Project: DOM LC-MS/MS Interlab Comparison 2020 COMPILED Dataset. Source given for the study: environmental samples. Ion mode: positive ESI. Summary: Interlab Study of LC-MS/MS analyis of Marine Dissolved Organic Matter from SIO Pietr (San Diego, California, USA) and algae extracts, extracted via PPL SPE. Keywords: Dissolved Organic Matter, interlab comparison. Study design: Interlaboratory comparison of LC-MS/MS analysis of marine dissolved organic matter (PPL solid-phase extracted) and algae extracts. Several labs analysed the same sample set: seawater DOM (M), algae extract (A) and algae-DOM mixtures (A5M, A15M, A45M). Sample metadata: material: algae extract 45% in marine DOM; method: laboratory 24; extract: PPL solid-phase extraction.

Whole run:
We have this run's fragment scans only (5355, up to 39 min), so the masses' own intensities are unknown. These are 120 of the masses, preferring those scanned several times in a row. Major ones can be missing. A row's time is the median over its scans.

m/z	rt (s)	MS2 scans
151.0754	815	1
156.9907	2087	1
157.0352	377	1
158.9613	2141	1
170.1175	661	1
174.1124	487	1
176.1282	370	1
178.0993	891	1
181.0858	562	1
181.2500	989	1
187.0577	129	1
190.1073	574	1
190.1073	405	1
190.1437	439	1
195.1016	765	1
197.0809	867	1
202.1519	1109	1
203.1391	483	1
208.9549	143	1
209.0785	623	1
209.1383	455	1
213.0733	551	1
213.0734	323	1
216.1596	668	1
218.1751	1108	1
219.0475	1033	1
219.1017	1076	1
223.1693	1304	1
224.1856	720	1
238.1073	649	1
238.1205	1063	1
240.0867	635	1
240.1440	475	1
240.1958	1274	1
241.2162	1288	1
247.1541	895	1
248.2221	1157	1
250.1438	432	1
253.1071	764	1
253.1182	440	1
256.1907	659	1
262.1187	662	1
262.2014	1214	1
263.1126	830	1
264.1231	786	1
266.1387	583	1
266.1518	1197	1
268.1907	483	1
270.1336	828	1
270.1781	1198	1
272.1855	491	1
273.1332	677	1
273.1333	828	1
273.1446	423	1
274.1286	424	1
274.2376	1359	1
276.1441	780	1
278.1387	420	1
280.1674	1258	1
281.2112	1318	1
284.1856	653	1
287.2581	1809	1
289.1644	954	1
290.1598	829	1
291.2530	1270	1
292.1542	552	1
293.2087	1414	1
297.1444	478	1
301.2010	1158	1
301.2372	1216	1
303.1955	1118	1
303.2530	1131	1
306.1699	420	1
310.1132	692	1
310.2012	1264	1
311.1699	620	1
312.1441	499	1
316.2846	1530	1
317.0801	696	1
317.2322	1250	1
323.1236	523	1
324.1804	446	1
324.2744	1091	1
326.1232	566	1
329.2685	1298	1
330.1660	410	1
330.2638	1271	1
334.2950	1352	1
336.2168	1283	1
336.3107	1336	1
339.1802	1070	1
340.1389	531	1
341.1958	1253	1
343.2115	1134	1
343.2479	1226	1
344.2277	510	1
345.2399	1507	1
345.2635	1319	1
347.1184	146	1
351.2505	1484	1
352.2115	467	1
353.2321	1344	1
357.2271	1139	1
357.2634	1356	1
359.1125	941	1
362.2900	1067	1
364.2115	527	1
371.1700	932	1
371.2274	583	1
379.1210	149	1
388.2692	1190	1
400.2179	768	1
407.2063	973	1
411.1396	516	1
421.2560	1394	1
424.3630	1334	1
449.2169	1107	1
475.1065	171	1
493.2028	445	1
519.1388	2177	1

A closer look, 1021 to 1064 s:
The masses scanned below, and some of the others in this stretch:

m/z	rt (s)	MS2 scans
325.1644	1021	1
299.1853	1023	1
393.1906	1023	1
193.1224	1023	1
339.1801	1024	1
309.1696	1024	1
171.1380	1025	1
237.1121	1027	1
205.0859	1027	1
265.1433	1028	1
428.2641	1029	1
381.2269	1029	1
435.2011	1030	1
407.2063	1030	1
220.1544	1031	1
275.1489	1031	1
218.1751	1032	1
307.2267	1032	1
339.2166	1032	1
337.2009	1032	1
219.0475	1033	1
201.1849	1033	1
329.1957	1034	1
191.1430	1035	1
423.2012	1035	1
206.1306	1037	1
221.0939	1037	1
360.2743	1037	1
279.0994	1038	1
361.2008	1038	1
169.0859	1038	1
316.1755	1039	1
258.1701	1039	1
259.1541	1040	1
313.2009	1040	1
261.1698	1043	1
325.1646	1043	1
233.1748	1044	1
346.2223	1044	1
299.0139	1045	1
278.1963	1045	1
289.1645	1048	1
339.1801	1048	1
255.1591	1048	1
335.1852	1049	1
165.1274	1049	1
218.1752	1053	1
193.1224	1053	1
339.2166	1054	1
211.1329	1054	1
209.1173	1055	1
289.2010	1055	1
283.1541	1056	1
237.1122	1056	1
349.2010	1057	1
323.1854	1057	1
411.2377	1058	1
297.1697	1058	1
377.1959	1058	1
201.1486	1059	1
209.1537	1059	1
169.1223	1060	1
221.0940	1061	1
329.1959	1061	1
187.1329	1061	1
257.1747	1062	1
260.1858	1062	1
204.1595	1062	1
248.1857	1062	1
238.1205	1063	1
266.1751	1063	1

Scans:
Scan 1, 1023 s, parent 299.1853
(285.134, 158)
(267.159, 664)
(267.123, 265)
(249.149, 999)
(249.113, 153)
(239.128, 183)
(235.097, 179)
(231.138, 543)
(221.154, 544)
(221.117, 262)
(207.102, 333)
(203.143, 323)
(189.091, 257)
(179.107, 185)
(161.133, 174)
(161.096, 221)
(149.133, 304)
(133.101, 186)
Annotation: Ion C16H27O5+, likely [M+H]+ of C16H26O5; structure open.
Peak formulas, by exact mass: 133.101 C10H13+ | 149.133 C11H17+ | 161.096 C11H13O+ | 161.133 C12H17+ | 179.107 C11H15O2+ | 203.143 C14H19O+ | 221.117 C13H17O3+ | 221.154 C14H21O2+ (C2H6O3 lost) | 231.138 C15H19O2+ | 239.128 C13H19O4+ (C3H8O lost) | 249.149 C15H21O3+ | 267.159 C15H23O4+ (CH4O lost)

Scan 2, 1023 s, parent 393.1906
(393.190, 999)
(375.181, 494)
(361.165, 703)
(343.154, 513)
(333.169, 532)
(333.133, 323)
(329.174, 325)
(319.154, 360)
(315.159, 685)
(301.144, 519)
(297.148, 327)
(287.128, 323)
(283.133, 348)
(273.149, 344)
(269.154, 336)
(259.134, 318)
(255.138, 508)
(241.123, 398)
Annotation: Ion C21H29O7+, likely [M+H]+ of C21H28O7; structure open.
Peak formulas, by exact mass: 241.123 C16H17O2+ | 255.138 C17H19O2+ | 259.134 C16H19O3+ | 269.154 C18H21O2+ | 273.149 C17H21O3+ | 283.133 C18H19O3+ | 287.128 C17H19O4+ | 297.148 C19H21O3+ | 301.144 C18H21O4+ (C3H8O3 lost) | 315.159 C19H23O4+ (C2H6O3 lost) | 319.154 C18H23O5+ (C3H6O2 lost) | 333.133 C18H21O6+ (C3H8O lost) | 343.154 C20H23O5+ | 361.165 C20H25O6+ (CH4O lost) | 375.181 C21H27O6+ (H2O lost) | 393.190 C21H29O7+ precursor

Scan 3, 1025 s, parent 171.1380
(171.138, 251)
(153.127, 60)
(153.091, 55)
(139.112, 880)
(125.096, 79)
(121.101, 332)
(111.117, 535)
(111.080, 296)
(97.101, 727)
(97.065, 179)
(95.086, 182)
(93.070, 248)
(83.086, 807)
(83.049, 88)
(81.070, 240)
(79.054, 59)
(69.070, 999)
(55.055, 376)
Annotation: A weak lead: FA 9:1 methyl ester, C10H18O2, [M+H]+.
Peak formulas, by exact mass: 55.055 C4H7+ | 69.070 C5H9+ | 79.054 C6H7+ | 81.070 C6H9+ (C4H10O2 lost) | 83.049 C5H7O+ (C5H12O lost) | 83.086 C6H11+ (C4H8O2 lost) | 93.070 C7H9+ | 95.086 C7H11+ (C3H8O2 lost) | 97.065 C6H9O+ (C4H10O lost) | 97.101 C7H13+ (C3H6O2 lost) | 111.080 C7H11O+ (C3H8O lost) | 111.117 C8H15+ (C2H4O2 lost) | 121.101 C9H13+ | 125.096 C8H13O+ (C2H6O lost) | 139.112 C9H15O+ (CH4O lost) | 153.127 C10H17O+ (H2O lost) | 171.138 C10H19O2+ precursor

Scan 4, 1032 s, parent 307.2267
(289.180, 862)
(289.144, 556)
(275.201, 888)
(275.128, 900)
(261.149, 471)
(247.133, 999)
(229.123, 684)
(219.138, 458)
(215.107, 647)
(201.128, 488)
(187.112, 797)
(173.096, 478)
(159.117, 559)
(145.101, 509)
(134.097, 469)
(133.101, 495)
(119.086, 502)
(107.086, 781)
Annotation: Composition C19H31O3+; not identified further.

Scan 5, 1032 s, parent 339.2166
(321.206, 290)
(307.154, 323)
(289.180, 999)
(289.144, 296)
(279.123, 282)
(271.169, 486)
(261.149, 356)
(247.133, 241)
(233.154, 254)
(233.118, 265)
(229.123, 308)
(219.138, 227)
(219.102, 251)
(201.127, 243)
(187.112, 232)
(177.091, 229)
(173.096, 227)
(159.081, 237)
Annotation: Ion C19H31O5+, likely [M+H]+ of C19H30O5; structure open.
Peak formulas, by exact mass: 159.081 C11H11O+ | 173.096 C12H13O+ | 177.091 C11H13O2+ | 219.138 C14H19O2+ | 233.154 C15H21O2+ | 261.149 C16H21O3+ | 271.169 C18H23O2+ | 289.180 C18H25O3+ | 321.206 C19H29O4+ (H2O lost)

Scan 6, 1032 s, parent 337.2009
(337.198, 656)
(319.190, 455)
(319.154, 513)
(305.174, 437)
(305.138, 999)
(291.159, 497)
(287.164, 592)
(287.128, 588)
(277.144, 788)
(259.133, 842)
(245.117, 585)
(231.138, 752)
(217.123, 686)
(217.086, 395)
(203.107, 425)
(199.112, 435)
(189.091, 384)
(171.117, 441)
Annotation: Ion formula probably C19H29O5+.
Peak formulas, by exact mass: 171.117 C13H15+ | 189.091 C12H13O2+ | 203.107 C13H15O2+ | 217.123 C14H17O2+ | 231.138 C15H19O2+ | 259.133 C16H19O3+ | 277.144 C16H21O4+ (C3H8O lost) | 287.164 C18H23O3+ | 291.159 C17H23O4+ (C2H6O lost) | 305.174 C18H25O4+ (CH4O lost) | 337.198 C19H29O5+ precursor

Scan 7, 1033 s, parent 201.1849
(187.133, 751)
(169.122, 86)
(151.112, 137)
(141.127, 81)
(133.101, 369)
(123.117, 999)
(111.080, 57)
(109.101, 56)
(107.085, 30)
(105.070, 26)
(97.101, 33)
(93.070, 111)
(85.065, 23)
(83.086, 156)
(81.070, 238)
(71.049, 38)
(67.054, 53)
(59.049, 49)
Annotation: Ion C12H25O2+, likely [M+H]+ of C12H24O2; structure open.
Peak formulas, by exact mass: 59.049 C3H7O+ | 67.054 C5H7+ | 81.070 C6H9+ | 83.086 C6H11+ | 93.070 C7H9+ | 109.101 C8H13+ | 123.117 C9H15+ | 141.127 C9H17O+ (C3H8O lost)
Structure candidates for C12H24O2 [M+H]+, most likely first: Dodecanoic acid, CCCCCCCCCCCC(=O)O (24%) | not listed (76%)

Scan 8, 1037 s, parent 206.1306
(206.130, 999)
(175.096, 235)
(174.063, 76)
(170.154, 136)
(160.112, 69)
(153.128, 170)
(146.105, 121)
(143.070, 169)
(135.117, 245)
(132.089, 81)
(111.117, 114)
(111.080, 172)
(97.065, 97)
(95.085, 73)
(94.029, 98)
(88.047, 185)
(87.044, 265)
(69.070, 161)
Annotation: Losses from the precursor: HCl to 170.154. Fragments with one fitting formula: 170.154 C10H20NO+, 160.112 C11H14N+, 153.128 C10H17O+, 135.117 C10H15+, 111.117 C8H15+, 111.080 C7H11O+, 97.065 C6H9O+, 95.085 C7H11+, 94.029 C5H4NO+, 69.070 C5H9+.

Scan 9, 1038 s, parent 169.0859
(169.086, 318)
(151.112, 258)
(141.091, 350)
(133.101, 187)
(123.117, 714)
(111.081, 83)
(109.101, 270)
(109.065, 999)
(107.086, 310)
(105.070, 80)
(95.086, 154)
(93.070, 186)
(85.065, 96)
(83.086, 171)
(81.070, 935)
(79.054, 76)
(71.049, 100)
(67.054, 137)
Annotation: Ion C9H13O3+, likely [M+H]+ of C9H12O3; structure open.
Peak formulas, by exact mass: 67.054 C5H7+ | 71.049 C4H7O+ (C5H6O2 lost) | 79.054 C6H7+ (C3H6O3 lost) | 81.070 C6H9+ (C3H4O3 lost) | 83.086 C6H11+ (C3H2O3 lost) | 85.065 C5H9O+ (C4H4O2 lost) | 93.070 C7H9+ (C2H4O3 lost) | 95.086 C7H11+ (C2H2O3 lost) | 105.070 C8H9+ (CH2O2 + H2O lost) | 107.086 C8H11+ (CH2O3 lost) | 109.065 C7H9O+ (C2H4O2 lost) | 111.081 C7H11O+ (C2H2O2 lost) | 141.091 C8H13O2+ (CO lost) | 169.086 C9H13O3+ precursor

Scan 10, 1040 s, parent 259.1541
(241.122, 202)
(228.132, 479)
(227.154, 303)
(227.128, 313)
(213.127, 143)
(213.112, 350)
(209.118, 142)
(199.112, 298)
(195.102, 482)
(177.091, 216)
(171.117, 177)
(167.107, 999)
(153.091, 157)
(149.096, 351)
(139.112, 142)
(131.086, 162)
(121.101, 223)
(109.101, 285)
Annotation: Ion formula probably C13H23O5+. Another ion of the same compound would help confirm this.
Peak formulas, by exact mass: 109.101 C8H13+ | 121.101 C9H13+ | 131.086 C10H11+ | 139.112 C9H15O+ | 149.096 C10H13O+ | 153.091 C9H13O2+ | 167.107 C10H15O2+ (C3H8O3 lost) | 177.091 C11H13O2+ | 195.102 C11H15O3+ | 209.118 C12H17O3+ | 213.112 C11H17O4+ (C2H6O lost) | 227.128 C12H19O4+ (CH4O lost)

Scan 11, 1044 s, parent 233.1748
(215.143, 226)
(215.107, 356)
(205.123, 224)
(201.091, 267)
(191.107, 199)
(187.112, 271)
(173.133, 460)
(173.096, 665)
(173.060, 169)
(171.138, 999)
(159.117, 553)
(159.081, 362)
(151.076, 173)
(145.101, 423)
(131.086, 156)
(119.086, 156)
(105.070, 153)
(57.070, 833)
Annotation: Ion C12H25O4+, likely [M+H]+ of C12H24O4; structure open.

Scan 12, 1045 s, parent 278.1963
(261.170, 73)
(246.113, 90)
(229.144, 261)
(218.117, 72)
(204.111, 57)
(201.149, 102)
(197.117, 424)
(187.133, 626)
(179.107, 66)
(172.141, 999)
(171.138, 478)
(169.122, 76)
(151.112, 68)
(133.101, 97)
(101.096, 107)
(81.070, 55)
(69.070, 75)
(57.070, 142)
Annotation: Ion C13H28NO5+, likely [M+NH4]+ of C13H24O5; structure open.
Peak formulas, by exact mass: 57.070 C4H9+ | 69.070 C5H9+ | 81.070 C6H9+ | 101.096 C6H13O+ | 133.101 C10H13+ | 151.112 C10H15O+ | 169.122 C10H17O2+ | 171.138 C10H19O2+ | 179.107 C11H15O2+ | 187.133 C10H19O3+ (C3H9NO2 lost) | 197.117 C11H17O3+ | 201.149 C11H21O3+ (C2H7NO2 lost) | 229.144 C12H21O4+ | 261.170 C13H25O5+ (NH3 lost)

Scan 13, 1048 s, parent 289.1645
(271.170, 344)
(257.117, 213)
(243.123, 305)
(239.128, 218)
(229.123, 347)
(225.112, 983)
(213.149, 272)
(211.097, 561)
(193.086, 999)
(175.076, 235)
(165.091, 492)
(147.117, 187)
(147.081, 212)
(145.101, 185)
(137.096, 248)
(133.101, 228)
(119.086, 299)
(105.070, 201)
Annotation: [M+H]+ of C14H24O6; a weak lead is trimethyl octane-1,1,8-tricarboxylate, COC(=O)CCCCCCCC(C(=O)OC)C(=O)OC or something close to it.
Peak formulas, by exact mass: 105.070 C8H9+ | 119.086 C9H11+ | 133.101 C10H13+ | 137.096 C9H13O+ | 145.101 C11H13+ | 147.081 C10H11O+ | 147.117 C11H15+ | 175.076 C11H11O2+ | 193.086 C11H13O3+ | 211.097 C11H15O4+ | 213.149 C12H21O3+ (C2H4O3 lost) | 225.112 C12H17O4+ | 239.128 C13H19O4+ | 243.123 C12H19O5+ (C2H6O lost)
Structure candidates for C14H24O6 [M+H]+, most likely first: trimethyl octane-1,1,8-tricarboxylate, COC(=O)CCCCCCCC(C(=O)OC)C(=O)OC (11%) | trimethyl octane-1,2,8-tricarboxylate, COC(=O)CCCCCCC(CC(=O)OC)C(=O)OC (5%) | not listed (84%)

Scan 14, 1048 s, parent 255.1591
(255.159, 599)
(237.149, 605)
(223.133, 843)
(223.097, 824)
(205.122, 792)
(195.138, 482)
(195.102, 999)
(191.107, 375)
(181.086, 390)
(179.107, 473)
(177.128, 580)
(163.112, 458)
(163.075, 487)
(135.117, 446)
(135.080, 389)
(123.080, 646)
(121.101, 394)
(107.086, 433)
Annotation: Ion C14H23O4+, likely [M+H]+ of C14H22O4; structure open.
Peak formulas, by exact mass: 107.086 C8H11+ | 121.101 C9H13+ | 123.080 C8H11O+ | 135.080 C9H11O+ | 135.117 C10H15+ | 163.112 C11H15O+ (C3H8O3 lost) | 177.128 C12H17O+ (C2H6O3 lost) | 179.107 C11H15O2+ (C3H8O2 lost) | 181.086 C10H13O3+ (C4H10O lost) | 191.107 C12H15O2+ | 195.102 C11H15O3+ (C3H8O lost) | 195.138 C12H19O2+ (C2H4O2 lost) | 205.122 C13H17O2+ | 223.133 C13H19O3+ (CH4O lost) | 237.149 C14H21O3+ (H2O lost) | 255.159 C14H23O4+ precursor

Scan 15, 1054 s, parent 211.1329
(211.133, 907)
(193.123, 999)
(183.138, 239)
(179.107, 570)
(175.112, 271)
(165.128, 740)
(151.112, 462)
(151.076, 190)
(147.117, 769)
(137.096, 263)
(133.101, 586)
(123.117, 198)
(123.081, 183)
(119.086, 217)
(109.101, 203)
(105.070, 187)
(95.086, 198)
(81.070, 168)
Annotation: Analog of Methyl jasmonate (CCC=CCC1C(=O)CCC1CC(=O)OC); mass difference -14.0157, -CH2. That gives C12H18O3 ([M+H]+). The link is tentative.
Peak formulas, by exact mass: 81.070 C6H9+ | 95.086 C7H11+ | 105.070 C8H9+ | 109.101 C8H13+ | 119.086 C9H11+ (C3H8O3 lost) | 123.081 C8H11O+ (C4H8O2 lost) | 123.117 C9H15+ (C3H4O3 lost) | 133.101 C10H13+ (C2H6O3 lost) | 137.096 C9H13O+ (C3H6O2 lost) | 147.117 C11H15+ (CH2O2 + H2O lost) | 151.076 C9H11O2+ (C3H8O lost) | 151.112 C10H15O+ (C2H4O2 lost) | 165.128 C11H17O+ (CH2O2 lost) | 175.112 C12H15O+ (2 H2O lost) | 179.107 C11H15O2+ (CH4O lost) | 193.123 C12H17O2+ (H2O lost) | 211.133 C12H19O3+ precursor

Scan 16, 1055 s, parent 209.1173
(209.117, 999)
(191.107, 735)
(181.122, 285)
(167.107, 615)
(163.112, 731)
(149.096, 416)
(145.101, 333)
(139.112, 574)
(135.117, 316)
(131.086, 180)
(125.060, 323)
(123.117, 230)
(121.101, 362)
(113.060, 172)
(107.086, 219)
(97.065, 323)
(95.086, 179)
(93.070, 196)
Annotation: Composition C12H17O3+; not identified further.
Peak formulas, by exact mass: 93.070 C7H9+ | 95.086 C7H11+ | 97.065 C6H9O+ | 107.086 C8H11+ | 113.060 C6H9O2+ (C6H8O lost) | 121.101 C9H13+ (C3H4O3 lost) | 123.117 C9H15+ (C3H2O3 lost) | 125.060 C7H9O2+ (C5H8O lost) | 131.086 C10H11+ (C2H6O3 lost) | 135.117 C10H15+ (C2H2O3 lost) | 139.112 C9H15O+ (C3H2O2 lost) | 145.101 C11H13+ (CH2O2 + H2O lost) | 149.096 C10H13O+ (C2H4O2 lost) | 163.112 C11H15O+ (CH2O2 lost) | 167.107 C10H15O2+ (C2H2O lost) | 181.122 C11H17O2+ (CO lost) | 191.107 C12H15O2+ (H2O lost) | 209.117 C12H17O3+ precursor

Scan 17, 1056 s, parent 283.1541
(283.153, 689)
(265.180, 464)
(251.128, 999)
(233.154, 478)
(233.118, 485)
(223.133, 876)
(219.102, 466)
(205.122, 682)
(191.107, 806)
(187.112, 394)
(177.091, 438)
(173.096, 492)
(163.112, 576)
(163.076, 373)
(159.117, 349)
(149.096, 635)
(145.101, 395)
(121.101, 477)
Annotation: Ion C15H23O5+, likely [M+H]+ of C15H22O5; structure open.
Peak formulas, by exact mass: 121.101 C9H13+ | 145.101 C11H13+ | 149.096 C10H13O+ | 159.117 C12H15+ | 163.076 C10H11O2+ | 163.112 C11H15O+ | 173.096 C12H13O+ | 177.091 C11H13O2+ | 187.112 C13H15O+ | 191.107 C12H15O2+ (C3H8O3 lost) | 205.122 C13H17O2+ (C2H6O3 lost) | 219.102 C13H15O3+ | 223.133 C13H19O3+ (C2H4O2 lost) | 233.118 C14H17O3+ | 251.128 C14H19O4+ (CH4O lost) | 283.153 C15H23O5+ precursor

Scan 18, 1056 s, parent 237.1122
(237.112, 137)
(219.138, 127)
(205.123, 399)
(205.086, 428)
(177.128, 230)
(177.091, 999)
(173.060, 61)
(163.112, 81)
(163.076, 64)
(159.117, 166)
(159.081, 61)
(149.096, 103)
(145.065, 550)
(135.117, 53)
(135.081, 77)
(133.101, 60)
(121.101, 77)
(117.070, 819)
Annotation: Composition C13H17O4+; not identified further.
Peak formulas, by exact mass: 117.070 C9H9+ | 121.101 C9H13+ | 133.101 C10H13+ | 135.081 C9H11O+ | 135.117 C10H15+ | 145.065 C10H9O+ (C3H8O3 lost) | 149.096 C10H13O+ (C3H4O3 lost) | 159.081 C11H11O+ (C2H6O3 lost) | 159.117 C12H15+ (CH2O4 lost) | 163.076 C10H11O2+ (C3H6O2 lost) | 163.112 C11H15O+ (C2H2O3 lost) | 173.060 C11H9O2+ | 177.091 C11H13O2+ (C2H4O2 lost) | 205.086 C12H13O3+ (CH4O lost) | 237.112 C13H17O4+ precursor

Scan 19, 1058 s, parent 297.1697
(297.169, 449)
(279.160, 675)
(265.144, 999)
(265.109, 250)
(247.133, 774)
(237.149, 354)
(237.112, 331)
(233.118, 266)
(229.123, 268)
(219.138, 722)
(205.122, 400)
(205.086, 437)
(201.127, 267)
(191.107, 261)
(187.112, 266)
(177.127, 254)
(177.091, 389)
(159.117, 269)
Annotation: Ion C16H25O5+, likely [M+H]+ of C16H24O5; structure open.
Peak formulas, by exact mass: 159.117 C12H15+ | 177.091 C11H13O2+ | 177.127 C12H17O+ | 187.112 C13H15O+ | 191.107 C12H15O2+ | 201.127 C14H17O+ | 205.122 C13H17O2+ (C3H8O3 lost) | 219.138 C14H19O2+ (C2H6O3 lost) | 229.123 C15H17O2+ | 233.118 C14H17O3+ | 237.112 C13H17O4+ (C3H8O lost) | 237.149 C14H21O3+ (C2H4O2 lost) | 247.133 C15H19O3+ | 265.144 C15H21O4+ (CH4O lost) | 279.160 C16H23O4+ (H2O lost) | 297.169 C16H25O5+ precursor

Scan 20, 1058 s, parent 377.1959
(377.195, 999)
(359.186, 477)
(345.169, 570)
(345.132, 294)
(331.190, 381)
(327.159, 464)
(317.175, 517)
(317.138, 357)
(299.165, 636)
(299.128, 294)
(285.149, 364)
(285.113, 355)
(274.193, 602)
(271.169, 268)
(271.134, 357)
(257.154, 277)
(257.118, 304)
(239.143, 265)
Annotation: Ion C21H29O6+, likely [M+H]+ of C21H28O6; structure open.
Peak formulas, by exact mass: 239.143 C17H19O+ | 257.118 C16H17O3+ | 257.154 C17H21O2+ | 271.134 C17H19O3+ | 271.169 C18H23O2+ | 274.193 C18H26O2+• | 285.149 C18H21O3+ (C3H8O3 lost) | 299.128 C18H19O4+ | 299.165 C19H23O3+ (C2H6O3 lost) | 317.138 C18H21O5+ (C3H8O lost) | 317.175 C19H25O4+ (C2H4O2 lost) | 327.159 C20H23O4+ | 331.190 C20H27O4+ (CH2O2 lost) | 345.169 C20H25O5+ (CH4O lost) | 359.186 C21H27O5+ (H2O lost) | 377.195 C21H29O6+ precursor

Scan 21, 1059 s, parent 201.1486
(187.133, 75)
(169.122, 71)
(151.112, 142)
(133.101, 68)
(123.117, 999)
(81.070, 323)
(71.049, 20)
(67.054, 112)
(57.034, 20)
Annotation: Ion C11H21O3+, likely [M+H]+ of C11H20O3; structure open.
Peak formulas, by exact mass: 67.054 C5H7+ | 81.070 C6H9+ | 123.117 C9H15+ (C2H6O3 lost) | 133.101 C10H13+ | 151.112 C10H15O+ | 169.122 C10H17O2+ (CH4O lost) | 187.133 C10H19O3+ (CH2 lost)

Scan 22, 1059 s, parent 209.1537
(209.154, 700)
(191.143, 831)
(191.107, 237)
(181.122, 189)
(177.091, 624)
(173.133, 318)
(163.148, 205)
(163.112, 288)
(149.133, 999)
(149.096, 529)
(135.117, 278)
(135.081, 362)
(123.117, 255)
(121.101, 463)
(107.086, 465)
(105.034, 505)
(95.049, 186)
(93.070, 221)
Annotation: Composition C13H21O2+; not identified further.
Peak formulas, by exact mass: 93.070 C7H9+ | 95.049 C6H7O+ | 105.034 C7H5O+ | 107.086 C8H11+ | 121.101 C9H13+ (C4H8O2 lost) | 123.117 C9H15+ (C4H6O2 lost) | 135.081 C9H11O+ (C4H10O lost) | 135.117 C10H15+ (C3H6O2 lost) | 149.096 C10H13O+ (C3H8O lost) | 149.133 C11H17+ (C2H4O2 lost) | 163.112 C11H15O+ (C2H6O lost) | 163.148 C12H19+ (CH2O2 lost) | 173.133 C13H17+ (2 H2O lost) | 181.122 C11H17O2+ (C2H4 lost) | 191.143 C13H19O+ (H2O lost) | 209.154 C13H21O2+ precursor
Structure candidates for C13H20O2 [M+H]+, most likely first: CC(=O)C=CC12OC1(C)CCCC2(C)C (11%) | 3,3,5-trimethyl-4-[(E)-3-oxobut-1-enyl]cyclohexan-1-one, CC(=O)C=CC1C(C)CC(=O)CC1(C)C (3%) | not listed (86%)

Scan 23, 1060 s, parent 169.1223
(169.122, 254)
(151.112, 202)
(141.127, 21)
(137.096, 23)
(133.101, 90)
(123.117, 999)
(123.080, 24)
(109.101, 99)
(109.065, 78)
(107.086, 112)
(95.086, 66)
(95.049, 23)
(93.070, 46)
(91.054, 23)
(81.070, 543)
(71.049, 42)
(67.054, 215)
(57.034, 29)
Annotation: Ion C10H17O2+, likely [M+H]+ of C10H16O2; structure open.
Peak formulas, by exact mass: 67.054 C5H7+ | 71.049 C4H7O+ (C6H10O lost) | 81.070 C6H9+ (C4H8O2 lost) | 93.070 C7H9+ (C3H8O2 lost) | 95.086 C7H11+ (C3H6O2 lost) | 107.086 C8H11+ (C2H6O2 lost) | 109.065 C7H9O+ (C3H8O lost) | 109.101 C8H13+ (C2H4O2 lost) | 123.117 C9H15+ (CH2O2 lost) | 133.101 C10H13+ (2 H2O lost) | 151.112 C10H15O+ (H2O lost) | 169.122 C10H17O2+ precursor
Structure candidates for C10H16O2 [M+H]+, most likely first: Chrysanthemic acid, CC(C)=CC1C(C(=O)O)C1(C)C (10%) | CC1COC(=O)C2C(C)CCC12 (7%) | not listed (83%)

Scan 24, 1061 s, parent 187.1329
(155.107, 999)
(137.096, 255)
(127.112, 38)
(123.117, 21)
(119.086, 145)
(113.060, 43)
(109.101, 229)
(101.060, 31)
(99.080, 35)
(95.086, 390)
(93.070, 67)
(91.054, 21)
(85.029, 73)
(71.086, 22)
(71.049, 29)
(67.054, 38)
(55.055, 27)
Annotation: Composition C10H19O3+; not identified further.
Peak formulas, by exact mass: 85.029 C4H5O2+ | 93.070 C7H9+ | 95.086 C7H11+ (C3H8O3 lost) | 109.101 C8H13+ (C2H6O3 lost) | 113.060 C6H9O2+ (C4H10O lost) | 119.086 C9H11+ | 137.096 C9H13O+ | 155.107 C9H15O2+ (CH4O lost)

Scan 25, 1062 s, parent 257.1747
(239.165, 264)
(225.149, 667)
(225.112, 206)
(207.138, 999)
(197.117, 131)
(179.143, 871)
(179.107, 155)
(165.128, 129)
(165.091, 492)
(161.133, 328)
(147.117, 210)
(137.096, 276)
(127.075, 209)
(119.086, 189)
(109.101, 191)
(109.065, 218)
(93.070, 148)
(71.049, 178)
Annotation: Composition C14H25O4+; not identified further.
Peak formulas, by exact mass: 71.049 C4H7O+ | 93.070 C7H9+ | 109.065 C7H9O+ | 109.101 C8H13+ | 119.086 C9H11+ | 127.075 C7H11O2+ | 137.096 C9H13O+ | 147.117 C11H15+ | 161.133 C12H17+ | 165.128 C11H17O+ (C3H8O3 lost) | 179.107 C11H15O2+ | 179.143 C12H19O+ (C2H6O3 lost) | 197.117 C11H17O3+ (C3H8O lost) | 207.138 C13H19O2+ | 225.149 C13H21O3+ (CH4O lost) | 239.165 C14H23O3+ (H2O lost)

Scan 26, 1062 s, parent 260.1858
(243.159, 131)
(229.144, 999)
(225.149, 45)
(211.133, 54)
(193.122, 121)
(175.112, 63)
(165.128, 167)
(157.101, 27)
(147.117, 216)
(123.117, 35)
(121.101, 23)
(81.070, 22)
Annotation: Composition C13H26NO4+; not identified further.
Peak formulas, by exact mass: 147.117 C11H15+ | 165.128 C11H17O+ | 175.112 C12H15O+ | 193.122 C12H17O2+ | 211.133 C12H19O3+ | 225.149 C13H21O3+ (H2O + NH3 lost) | 229.144 C12H21O4+ (CH5N lost) | 243.159 C13H23O4+ (NH3 lost)

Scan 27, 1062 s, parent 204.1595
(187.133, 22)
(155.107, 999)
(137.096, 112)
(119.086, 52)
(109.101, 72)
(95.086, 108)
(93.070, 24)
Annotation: Composition C10H22NO3+; not identified further.
Peak formulas, by exact mass: 95.086 C7H11+ | 109.101 C8H13+ | 119.086 C9H11+ | 137.096 C9H13O+ | 155.107 C9H15O2+

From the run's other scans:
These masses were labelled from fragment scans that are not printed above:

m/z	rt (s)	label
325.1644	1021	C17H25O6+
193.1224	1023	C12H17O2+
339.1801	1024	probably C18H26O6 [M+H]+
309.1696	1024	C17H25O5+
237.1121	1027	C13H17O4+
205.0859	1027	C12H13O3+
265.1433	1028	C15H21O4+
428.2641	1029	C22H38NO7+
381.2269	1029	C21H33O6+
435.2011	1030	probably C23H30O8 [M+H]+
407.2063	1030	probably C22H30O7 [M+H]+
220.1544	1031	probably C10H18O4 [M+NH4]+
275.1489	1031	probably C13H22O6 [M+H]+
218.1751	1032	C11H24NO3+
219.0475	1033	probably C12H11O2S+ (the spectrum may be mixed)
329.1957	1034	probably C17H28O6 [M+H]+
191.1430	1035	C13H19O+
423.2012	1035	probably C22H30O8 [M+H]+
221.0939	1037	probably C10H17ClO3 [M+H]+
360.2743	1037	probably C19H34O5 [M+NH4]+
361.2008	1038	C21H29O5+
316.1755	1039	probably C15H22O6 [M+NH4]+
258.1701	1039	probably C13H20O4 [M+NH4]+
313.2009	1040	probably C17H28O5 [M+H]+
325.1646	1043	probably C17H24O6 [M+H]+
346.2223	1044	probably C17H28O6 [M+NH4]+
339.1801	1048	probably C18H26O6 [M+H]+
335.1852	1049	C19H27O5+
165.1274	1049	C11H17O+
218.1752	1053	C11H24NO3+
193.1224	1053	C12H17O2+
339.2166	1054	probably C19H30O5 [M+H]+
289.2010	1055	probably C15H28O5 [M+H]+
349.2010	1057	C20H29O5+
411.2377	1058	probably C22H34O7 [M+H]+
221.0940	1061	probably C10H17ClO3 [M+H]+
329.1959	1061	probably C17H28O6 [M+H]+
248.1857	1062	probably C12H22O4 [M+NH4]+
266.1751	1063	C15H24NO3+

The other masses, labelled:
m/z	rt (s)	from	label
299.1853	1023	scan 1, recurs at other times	probably C16H26O5 [M+H]+ (perhaps background, or a peak's tail)
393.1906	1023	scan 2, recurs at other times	probably C21H28O7 [M+H]+ (perhaps background, or a peak's tail)
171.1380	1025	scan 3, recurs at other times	tentatively FA 9:1 methyl ester, C10H18O2 [M+H]+ (perhaps background, or a peak's tail)
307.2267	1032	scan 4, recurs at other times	probably C19H31O3+ (perhaps background, or a peak's tail)
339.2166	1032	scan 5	probably C19H30O5 [M+H]+
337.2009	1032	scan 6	tentatively C19H29O5+
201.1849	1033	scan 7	probably C12H24O2 [M+H]+
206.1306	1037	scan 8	unassigned
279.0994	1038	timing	probably [M+K]+ of the molecule that gives 258.1701 (C13H20O4)
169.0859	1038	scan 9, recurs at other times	probably C9H12O3 [M+H]+ (perhaps background, or a peak's tail)
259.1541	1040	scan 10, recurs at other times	tentatively C13H23O5+ (perhaps background, or a peak's tail)
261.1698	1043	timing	probably [M+H]+ of the molecule that gives 278.1963 (C13H24O5)
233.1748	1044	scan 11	probably C12H24O4 [M+H]+
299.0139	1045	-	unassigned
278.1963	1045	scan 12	probably C13H24O5 [M+NH4]+
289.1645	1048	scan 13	tentatively trimethyl octane-1,1,8-tricarboxylate or an isomer, C14H24O6 [M+H]+, usually a lab contaminant
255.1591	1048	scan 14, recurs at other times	probably C14H22O4 [M+H]+ (perhaps background, or a peak's tail)
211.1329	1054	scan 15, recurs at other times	probably C12H18O3 [M+H]+ (perhaps background, or a peak's tail)
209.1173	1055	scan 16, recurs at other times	C12H17O3+ (perhaps background, or a peak's tail)
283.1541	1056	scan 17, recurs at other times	probably C15H22O5 [M+H]+ (perhaps background, or a peak's tail)
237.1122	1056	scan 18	C13H17O4+
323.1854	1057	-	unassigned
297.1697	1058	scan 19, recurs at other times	probably C16H24O5 [M+H]+ (perhaps background, or a peak's tail)
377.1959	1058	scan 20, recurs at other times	probably C21H28O6 [M+H]+ (perhaps background, or a peak's tail)
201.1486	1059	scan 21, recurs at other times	probably C11H20O3 [M+H]+ (perhaps background, or a peak's tail)
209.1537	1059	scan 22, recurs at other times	C13H21O2+ (perhaps background, or a peak's tail)
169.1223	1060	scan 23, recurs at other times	probably C10H16O2 [M+H]+ (perhaps background, or a peak's tail)
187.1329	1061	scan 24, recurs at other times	C10H19O3+ (perhaps background, or a peak's tail)
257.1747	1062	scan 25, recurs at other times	C14H25O4+ (perhaps background, or a peak's tail)
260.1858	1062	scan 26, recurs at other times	C13H26NO4+ (perhaps background, or a peak's tail)
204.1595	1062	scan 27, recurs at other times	C10H22NO3+ (perhaps background, or a peak's tail)
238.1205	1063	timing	probably [M+NH4]+ of the molecule that gives 221.0940 (C10H17ClO3)

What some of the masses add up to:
- At 1039 s, 2 masses probably come from one molecule, C13H20O4: 258.1701 [M+NH4]+ and 279.0994 [M+K]+.
- At 1045 s, 2 masses probably come from one molecule, C13H24O5: 278.1963 [M+NH4]+ and 261.1698 [M+H]+.
- At 1061 s, 2 masses probably come from one molecule, C10H17ClO3: 221.0940 [M+H]+ and 238.1205 [M+NH4]+.